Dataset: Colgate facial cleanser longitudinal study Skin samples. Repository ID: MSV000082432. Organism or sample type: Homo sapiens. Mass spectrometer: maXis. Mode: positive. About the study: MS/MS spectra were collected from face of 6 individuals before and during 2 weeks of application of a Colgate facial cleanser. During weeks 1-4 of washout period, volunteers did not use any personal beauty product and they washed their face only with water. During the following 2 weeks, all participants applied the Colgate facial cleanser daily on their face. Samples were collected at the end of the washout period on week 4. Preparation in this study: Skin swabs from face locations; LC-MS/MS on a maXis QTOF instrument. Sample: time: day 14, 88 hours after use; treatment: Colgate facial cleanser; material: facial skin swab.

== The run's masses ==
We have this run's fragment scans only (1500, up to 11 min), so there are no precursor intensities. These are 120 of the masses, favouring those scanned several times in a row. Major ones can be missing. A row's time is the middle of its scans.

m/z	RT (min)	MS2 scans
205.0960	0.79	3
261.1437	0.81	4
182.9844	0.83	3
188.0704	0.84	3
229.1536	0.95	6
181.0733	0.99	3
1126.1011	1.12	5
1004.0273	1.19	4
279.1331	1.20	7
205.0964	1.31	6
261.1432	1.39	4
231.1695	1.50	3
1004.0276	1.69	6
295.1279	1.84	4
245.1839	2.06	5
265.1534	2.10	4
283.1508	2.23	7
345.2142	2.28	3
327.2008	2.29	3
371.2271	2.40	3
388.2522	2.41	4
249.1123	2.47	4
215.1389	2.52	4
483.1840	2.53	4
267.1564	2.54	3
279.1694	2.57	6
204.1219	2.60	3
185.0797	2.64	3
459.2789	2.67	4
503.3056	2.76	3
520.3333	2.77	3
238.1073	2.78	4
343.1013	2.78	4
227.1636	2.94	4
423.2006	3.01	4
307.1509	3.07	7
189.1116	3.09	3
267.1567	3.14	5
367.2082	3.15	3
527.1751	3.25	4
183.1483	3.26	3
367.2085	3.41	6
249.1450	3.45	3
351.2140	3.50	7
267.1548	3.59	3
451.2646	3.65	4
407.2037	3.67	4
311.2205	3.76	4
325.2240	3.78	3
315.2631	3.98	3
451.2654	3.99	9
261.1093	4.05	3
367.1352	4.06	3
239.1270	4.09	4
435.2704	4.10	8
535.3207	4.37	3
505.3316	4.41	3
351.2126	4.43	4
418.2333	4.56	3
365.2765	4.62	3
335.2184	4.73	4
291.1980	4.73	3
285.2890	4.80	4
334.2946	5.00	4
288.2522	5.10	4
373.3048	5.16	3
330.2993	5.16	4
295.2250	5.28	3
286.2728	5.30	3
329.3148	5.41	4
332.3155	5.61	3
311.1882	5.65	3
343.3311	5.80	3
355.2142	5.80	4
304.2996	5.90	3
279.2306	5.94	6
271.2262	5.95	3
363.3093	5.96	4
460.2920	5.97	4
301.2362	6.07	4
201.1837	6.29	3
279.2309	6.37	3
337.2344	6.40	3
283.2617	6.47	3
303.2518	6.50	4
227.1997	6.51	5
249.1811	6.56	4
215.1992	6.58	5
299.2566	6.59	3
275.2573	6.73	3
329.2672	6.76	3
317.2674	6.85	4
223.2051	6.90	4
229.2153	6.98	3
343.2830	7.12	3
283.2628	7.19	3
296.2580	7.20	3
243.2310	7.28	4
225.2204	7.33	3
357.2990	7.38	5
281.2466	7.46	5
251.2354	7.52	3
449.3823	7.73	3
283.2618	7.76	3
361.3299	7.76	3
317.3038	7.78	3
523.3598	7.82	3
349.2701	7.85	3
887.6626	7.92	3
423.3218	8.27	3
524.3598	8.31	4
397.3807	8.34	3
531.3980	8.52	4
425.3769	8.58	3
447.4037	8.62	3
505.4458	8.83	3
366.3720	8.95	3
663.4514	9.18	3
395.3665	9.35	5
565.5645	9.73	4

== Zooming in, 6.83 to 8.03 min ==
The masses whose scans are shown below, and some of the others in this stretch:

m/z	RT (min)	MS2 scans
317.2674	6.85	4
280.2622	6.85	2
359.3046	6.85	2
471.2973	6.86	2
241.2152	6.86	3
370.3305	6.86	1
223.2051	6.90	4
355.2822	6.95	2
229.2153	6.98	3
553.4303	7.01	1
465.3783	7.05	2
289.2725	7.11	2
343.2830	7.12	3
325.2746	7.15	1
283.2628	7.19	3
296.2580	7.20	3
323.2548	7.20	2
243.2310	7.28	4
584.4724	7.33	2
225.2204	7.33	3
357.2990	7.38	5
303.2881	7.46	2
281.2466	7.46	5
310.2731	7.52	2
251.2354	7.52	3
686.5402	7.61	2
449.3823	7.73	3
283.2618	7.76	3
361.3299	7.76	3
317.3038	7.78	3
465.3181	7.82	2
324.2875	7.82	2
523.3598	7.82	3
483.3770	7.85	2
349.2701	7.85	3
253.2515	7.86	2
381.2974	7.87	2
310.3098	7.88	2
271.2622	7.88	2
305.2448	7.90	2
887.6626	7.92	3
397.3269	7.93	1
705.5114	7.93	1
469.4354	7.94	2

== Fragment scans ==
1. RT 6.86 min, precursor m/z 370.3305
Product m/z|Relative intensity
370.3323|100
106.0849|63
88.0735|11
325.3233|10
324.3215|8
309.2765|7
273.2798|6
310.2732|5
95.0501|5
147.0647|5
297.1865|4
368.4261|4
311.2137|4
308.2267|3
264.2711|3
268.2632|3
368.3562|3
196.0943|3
Ion formula C22H44NO3+; adduct and structure open. Estimated probability 0.96.
Annotated peaks:
- 370.3323: C22H44NO3+ (precursor)
- 310.2732: C19H36NO2+ (loss of C3H8O)
- 309.2765: C20H37O2+ (loss of C2H7NO)
- 273.2798: C17H37O2+ (loss of C5H7NO)
- 268.2632: C17H34NO+
- 106.0849: C4H12NO2+
- 95.0501: C6H7O+

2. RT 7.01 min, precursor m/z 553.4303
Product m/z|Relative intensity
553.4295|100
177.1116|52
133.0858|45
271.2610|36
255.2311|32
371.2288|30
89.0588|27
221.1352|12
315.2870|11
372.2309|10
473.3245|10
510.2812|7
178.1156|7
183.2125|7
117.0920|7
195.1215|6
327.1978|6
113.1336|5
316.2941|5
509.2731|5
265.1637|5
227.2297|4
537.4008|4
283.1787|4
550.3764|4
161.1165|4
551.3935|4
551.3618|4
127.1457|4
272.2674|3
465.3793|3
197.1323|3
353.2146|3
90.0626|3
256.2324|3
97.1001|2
Likely formula C29H60O9 ([M+H]+, ion C29H61O9+). Estimated probability 0.91. Class: Organooxygen compounds.
Chance of each structure for C29H60O9 [M+H]+:
- CCCCCCCCCCCCCOCCOCCOCCOCCOCCOCCOCCOCCO, p=0.23
- something else, p=0.77
Annotated peaks:
- 553.4295: C29H61O9+ (precursor)
- 537.4008: C28H57O9+ (loss of CH4)
- 465.3793: C25H53O7+ (loss of C4H8O2)
- 371.2288: C16H35O9+
- 353.2146: C16H33O8+
- 315.2870: C19H39O3+
- 271.2610: C17H35O2+
- 265.1637: C12H25O6+
- 255.2311: C16H31O2+
- 197.1323: C15H17+
- 195.1215: C8H19O5+
- 177.1116: C8H17O4+
- 161.1165: C8H17O3+
- 133.0858: C6H13O3+
- 117.0920: C6H13O2+
- 113.1336: C8H17+
- 97.1001: C7H13+
- 89.0588: C4H9O2+

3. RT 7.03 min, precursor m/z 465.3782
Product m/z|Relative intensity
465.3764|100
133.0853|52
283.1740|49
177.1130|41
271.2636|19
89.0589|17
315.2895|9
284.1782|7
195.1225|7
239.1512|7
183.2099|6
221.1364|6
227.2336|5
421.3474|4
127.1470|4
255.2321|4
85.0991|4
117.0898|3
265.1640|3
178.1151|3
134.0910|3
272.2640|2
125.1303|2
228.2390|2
Likely formula C25H52O7 ([M+H]+, ion C25H53O7+). Estimated probability 0.97.
Chance of each structure for C25H52O7 [M+H]+:
- CCCCCCCCCCCCCOCCOCCOCCOCCOCCOCCO, p=0.34
- CC(C)CCCCCCCCCCOCCOCCOCCOCCOCCOCCO, p=0.13
- something else, p=0.53
Annotated peaks:
- 465.3764: C25H53O7+ (precursor)
- 315.2895: C19H39O3+
- 283.1740: C12H27O7+
- 271.2636: C17H35O2+
- 265.1640: C12H25O6+
- 255.2321: C16H31O2+
- 195.1225: C8H19O5+
- 183.2099: C13H27+
- 127.1470: C9H19+
- 117.0898: C6H13O2+

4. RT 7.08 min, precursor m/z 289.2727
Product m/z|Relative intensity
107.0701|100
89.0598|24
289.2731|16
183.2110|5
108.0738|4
Likely formula C17H36O3 ([M+H]+, ion C17H37O3+). Estimated probability 0.98.
Chance of each structure for C17H36O3 [M+H]+:
- 2-(2-tridecoxyethoxy)ethanol, CCCCCCCCCCCCCOCCOCCO, p=0.39
- 2-[2-(11-methyldodecoxy)ethoxy]ethanol, CC(C)CCCCCCCCCCOCCOCCO, p=0.04
- something else, p=0.57
Annotated peaks:
- 289.2731: C17H37O3+ (precursor)
- 183.2110: C13H27+
- 107.0701: C4H11O3+

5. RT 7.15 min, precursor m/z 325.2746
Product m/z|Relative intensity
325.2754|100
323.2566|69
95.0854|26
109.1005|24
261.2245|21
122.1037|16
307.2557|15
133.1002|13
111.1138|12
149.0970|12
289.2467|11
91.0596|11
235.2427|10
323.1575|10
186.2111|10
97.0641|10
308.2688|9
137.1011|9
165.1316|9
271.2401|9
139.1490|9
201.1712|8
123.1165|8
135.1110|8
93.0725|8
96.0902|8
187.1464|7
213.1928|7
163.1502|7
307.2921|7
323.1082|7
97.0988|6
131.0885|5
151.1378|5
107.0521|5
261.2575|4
Ion formula probably C20H37O3+.

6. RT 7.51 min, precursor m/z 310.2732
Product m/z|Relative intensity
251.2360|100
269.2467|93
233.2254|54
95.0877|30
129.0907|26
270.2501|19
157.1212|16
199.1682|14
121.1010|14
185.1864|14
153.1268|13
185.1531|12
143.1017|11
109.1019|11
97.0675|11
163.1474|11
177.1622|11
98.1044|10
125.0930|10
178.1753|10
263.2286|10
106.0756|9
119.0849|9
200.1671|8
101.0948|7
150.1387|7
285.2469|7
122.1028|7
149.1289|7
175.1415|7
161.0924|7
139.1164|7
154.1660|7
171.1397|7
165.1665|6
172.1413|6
Ion formula C19H36NO2+; adduct and structure open. Estimated probability 0.94.
Annotated peaks:
- 269.2467: C17H33O2+ (loss of C2H3N)
- 251.2360: C17H31O+ (loss of C2H5NO)
- 233.2254: C17H29+ (loss of C2H7NO2)
- 199.1682: C12H23O2+
- 185.1531: C11H21O2+
- 177.1622: C13H21+
- 163.1474: C12H19+
- 157.1212: C9H17O2+
- 153.1268: C10H17O+
- 129.0907: C7H13O2+
- 121.1010: C9H13+
- 119.0849: C9H11+
- 109.1019: C8H13+
- 101.0948: C6H13O+

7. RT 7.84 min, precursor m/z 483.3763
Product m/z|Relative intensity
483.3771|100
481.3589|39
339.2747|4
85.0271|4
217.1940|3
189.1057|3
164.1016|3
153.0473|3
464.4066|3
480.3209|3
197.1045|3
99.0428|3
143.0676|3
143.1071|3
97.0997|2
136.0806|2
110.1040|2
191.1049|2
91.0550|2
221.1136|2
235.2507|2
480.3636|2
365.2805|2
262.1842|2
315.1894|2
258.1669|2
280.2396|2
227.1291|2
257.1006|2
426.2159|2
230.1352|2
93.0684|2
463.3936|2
Ion formula probably C30H52NaO3+. This scan alone may not settle the call.

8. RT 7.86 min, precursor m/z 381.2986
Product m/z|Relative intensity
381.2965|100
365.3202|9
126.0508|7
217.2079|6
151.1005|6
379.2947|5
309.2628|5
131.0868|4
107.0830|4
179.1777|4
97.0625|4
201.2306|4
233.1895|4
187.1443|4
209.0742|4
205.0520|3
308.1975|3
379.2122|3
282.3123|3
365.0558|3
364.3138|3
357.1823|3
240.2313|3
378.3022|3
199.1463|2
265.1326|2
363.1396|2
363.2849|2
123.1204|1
Ion formula C21H42NaO4+; adduct and structure open. Another ion of the same compound would help confirm this.

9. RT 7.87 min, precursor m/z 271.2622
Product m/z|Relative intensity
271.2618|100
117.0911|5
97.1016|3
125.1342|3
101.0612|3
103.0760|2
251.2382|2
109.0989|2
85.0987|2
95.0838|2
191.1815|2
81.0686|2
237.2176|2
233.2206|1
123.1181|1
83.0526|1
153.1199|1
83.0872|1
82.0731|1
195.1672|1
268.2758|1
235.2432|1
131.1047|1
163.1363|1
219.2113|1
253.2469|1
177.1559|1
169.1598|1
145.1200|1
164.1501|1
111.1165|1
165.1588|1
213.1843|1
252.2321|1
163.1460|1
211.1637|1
Ion formula C17H35O2+; adduct and structure open.

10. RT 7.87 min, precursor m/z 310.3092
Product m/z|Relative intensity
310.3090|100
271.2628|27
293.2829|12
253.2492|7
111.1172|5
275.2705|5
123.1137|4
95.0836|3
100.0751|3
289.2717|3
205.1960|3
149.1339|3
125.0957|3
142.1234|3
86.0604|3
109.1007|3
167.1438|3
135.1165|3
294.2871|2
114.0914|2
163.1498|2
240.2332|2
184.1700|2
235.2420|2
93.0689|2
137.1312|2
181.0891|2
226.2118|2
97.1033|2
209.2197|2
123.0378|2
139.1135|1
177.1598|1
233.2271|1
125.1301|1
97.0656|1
Ion formula probably C20H40NO+.

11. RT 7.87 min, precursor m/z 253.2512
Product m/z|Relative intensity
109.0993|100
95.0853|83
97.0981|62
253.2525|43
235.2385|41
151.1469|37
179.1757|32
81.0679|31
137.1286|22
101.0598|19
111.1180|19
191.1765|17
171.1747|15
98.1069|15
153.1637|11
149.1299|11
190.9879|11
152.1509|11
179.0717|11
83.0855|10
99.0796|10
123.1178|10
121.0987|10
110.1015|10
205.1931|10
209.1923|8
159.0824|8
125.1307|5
Ion formula C17H33O+; adduct and structure open. This scan alone may not settle the call. Much of the strong signal is not assigned to this ion.

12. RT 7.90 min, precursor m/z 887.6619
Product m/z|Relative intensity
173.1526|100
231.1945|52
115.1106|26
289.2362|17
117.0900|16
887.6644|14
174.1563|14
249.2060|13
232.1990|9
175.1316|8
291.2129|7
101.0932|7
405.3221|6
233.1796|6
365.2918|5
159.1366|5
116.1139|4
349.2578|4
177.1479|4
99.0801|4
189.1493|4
Ion formula probably C46H95O15+. Estimated probability 0.64. Class: Organooxygen compounds.
Chance of each structure for C46H94O15 [M+H]+:
- CCCCOCC(C)OCC(C)OCC(C)OCC(C)OCC(C)OCC(C)OCC(C)OCC(C)OCC(C)OCC(C)OCC(C)OCC(C)OCC(C)OCC(C)O, p=0.37
- CCCCOC(C)COC(C)COC(C)COC(C)COC(C)COC(C)COC(C)COC(C)COC(C)COC(C)COC(C)COC(C)COC(C)COC(C)CO, p=0.14
- something else, p=0.49
Annotated peaks:
- 887.6644: C46H95O15+ (precursor)
- 405.3221: C22H45O6+
- 365.2918: C19H41O6+
- 349.2578: C18H37O6+
- 289.2362: C16H33O4+
- 249.2060: C13H29O4+
- 231.1945: C13H27O3+
- 189.1493: C10H21O3+
- 177.1479: C9H21O3+
- 175.1316: C9H19O3+
- 173.1526: C10H21O2+
- 159.1366: C9H19O2+
- 117.0900: C6H13O2+
- 115.1106: C7H15O+
- 99.0801: C6H11O+

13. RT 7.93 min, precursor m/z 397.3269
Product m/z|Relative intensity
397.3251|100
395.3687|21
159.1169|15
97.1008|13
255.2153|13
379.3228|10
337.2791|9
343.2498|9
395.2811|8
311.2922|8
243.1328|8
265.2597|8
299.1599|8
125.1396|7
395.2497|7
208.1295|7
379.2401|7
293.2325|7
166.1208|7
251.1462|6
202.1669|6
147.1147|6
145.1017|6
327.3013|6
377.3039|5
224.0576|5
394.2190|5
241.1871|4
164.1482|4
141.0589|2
Low-mass fragments fit 159.1169 C12H15+, 145.1017 C11H13+, 97.1008 C7H13+. Formula: undetermined. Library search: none.

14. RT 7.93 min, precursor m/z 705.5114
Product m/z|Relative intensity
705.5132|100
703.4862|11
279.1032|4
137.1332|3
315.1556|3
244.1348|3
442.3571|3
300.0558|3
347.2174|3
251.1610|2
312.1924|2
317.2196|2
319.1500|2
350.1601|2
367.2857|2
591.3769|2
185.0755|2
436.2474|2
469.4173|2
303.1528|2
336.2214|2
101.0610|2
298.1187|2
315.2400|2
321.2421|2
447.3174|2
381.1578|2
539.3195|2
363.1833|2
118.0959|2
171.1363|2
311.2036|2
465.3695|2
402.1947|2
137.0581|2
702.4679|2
Ion formula probably C36H74NaO11+. Another ion of the same compound would help confirm this.

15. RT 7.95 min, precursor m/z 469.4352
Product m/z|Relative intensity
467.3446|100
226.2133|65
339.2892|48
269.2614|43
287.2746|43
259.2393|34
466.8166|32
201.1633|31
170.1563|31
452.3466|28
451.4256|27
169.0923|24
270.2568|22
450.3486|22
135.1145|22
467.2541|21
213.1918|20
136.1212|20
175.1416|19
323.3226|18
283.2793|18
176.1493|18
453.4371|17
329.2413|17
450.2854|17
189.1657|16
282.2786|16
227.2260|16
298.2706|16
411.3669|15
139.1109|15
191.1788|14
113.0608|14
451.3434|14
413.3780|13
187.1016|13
Ion formula C28H57N2O3+; adduct and structure open. This scan alone may not settle the call.

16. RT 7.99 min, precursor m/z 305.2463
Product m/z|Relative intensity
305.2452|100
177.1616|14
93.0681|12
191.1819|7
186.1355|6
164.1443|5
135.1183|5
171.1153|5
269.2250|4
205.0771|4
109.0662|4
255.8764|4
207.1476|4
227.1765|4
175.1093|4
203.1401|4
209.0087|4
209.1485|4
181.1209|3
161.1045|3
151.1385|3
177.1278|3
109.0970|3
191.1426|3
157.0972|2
Ion formula C20H33O2+; adduct and structure open. This scan alone may not settle the call.

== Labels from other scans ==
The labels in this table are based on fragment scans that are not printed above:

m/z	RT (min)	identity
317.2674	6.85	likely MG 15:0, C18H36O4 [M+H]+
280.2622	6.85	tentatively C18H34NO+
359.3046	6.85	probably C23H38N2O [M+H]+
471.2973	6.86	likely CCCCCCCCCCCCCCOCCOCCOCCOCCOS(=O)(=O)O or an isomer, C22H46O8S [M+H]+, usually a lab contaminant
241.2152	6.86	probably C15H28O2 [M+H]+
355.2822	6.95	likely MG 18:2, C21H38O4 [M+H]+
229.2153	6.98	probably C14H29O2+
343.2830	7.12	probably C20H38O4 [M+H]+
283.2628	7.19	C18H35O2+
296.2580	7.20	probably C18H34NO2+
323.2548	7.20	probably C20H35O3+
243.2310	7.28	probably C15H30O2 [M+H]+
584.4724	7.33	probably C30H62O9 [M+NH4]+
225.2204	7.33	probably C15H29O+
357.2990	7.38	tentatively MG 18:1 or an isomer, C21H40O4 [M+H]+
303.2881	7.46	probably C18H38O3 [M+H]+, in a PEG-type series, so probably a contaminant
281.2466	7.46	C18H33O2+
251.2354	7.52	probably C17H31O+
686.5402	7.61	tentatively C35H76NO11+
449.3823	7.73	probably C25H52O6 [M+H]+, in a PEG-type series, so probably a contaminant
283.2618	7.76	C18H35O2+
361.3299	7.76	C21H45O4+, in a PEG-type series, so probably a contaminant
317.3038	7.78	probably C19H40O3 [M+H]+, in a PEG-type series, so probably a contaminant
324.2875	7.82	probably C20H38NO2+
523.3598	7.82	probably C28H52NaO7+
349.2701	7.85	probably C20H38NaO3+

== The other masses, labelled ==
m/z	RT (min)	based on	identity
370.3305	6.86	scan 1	C22H44NO3+
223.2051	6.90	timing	probably [M+H-H2O]+ of the molecule that gives 241.2152 (C15H28O2)
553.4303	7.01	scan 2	probably C29H60O9 [M+H]+
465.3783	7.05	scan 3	probably C25H52O7 [M+H]+, in a PEG-type series, so probably a contaminant
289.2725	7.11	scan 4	probably C17H36O3 [M+H]+, in a PEG-type series, so probably a contaminant
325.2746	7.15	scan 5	tentatively C20H37O3+
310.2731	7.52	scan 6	C19H36NO2+
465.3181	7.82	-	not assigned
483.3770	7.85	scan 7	tentatively C30H52NaO3+
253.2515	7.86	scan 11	probably C17H33O+ (the spectrum may be mixed)
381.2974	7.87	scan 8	probably C21H42NaO4+
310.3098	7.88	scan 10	tentatively C20H40NO+
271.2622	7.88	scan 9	probably C17H35O2+
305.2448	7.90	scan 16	probably C20H33O2+
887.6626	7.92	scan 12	tentatively C46H95O15+
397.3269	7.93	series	probably an ethoxylated polymer, in a series 44.026 Da apart in neutral mass
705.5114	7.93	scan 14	tentatively C36H74NaO11+
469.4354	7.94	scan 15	probably C28H57N2O3+

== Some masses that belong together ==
- At 6.86 min, 2 masses probably come from one molecule, C15H28O2: 241.2152 [M+H]+ and 223.2051 [M+H-H2O]+.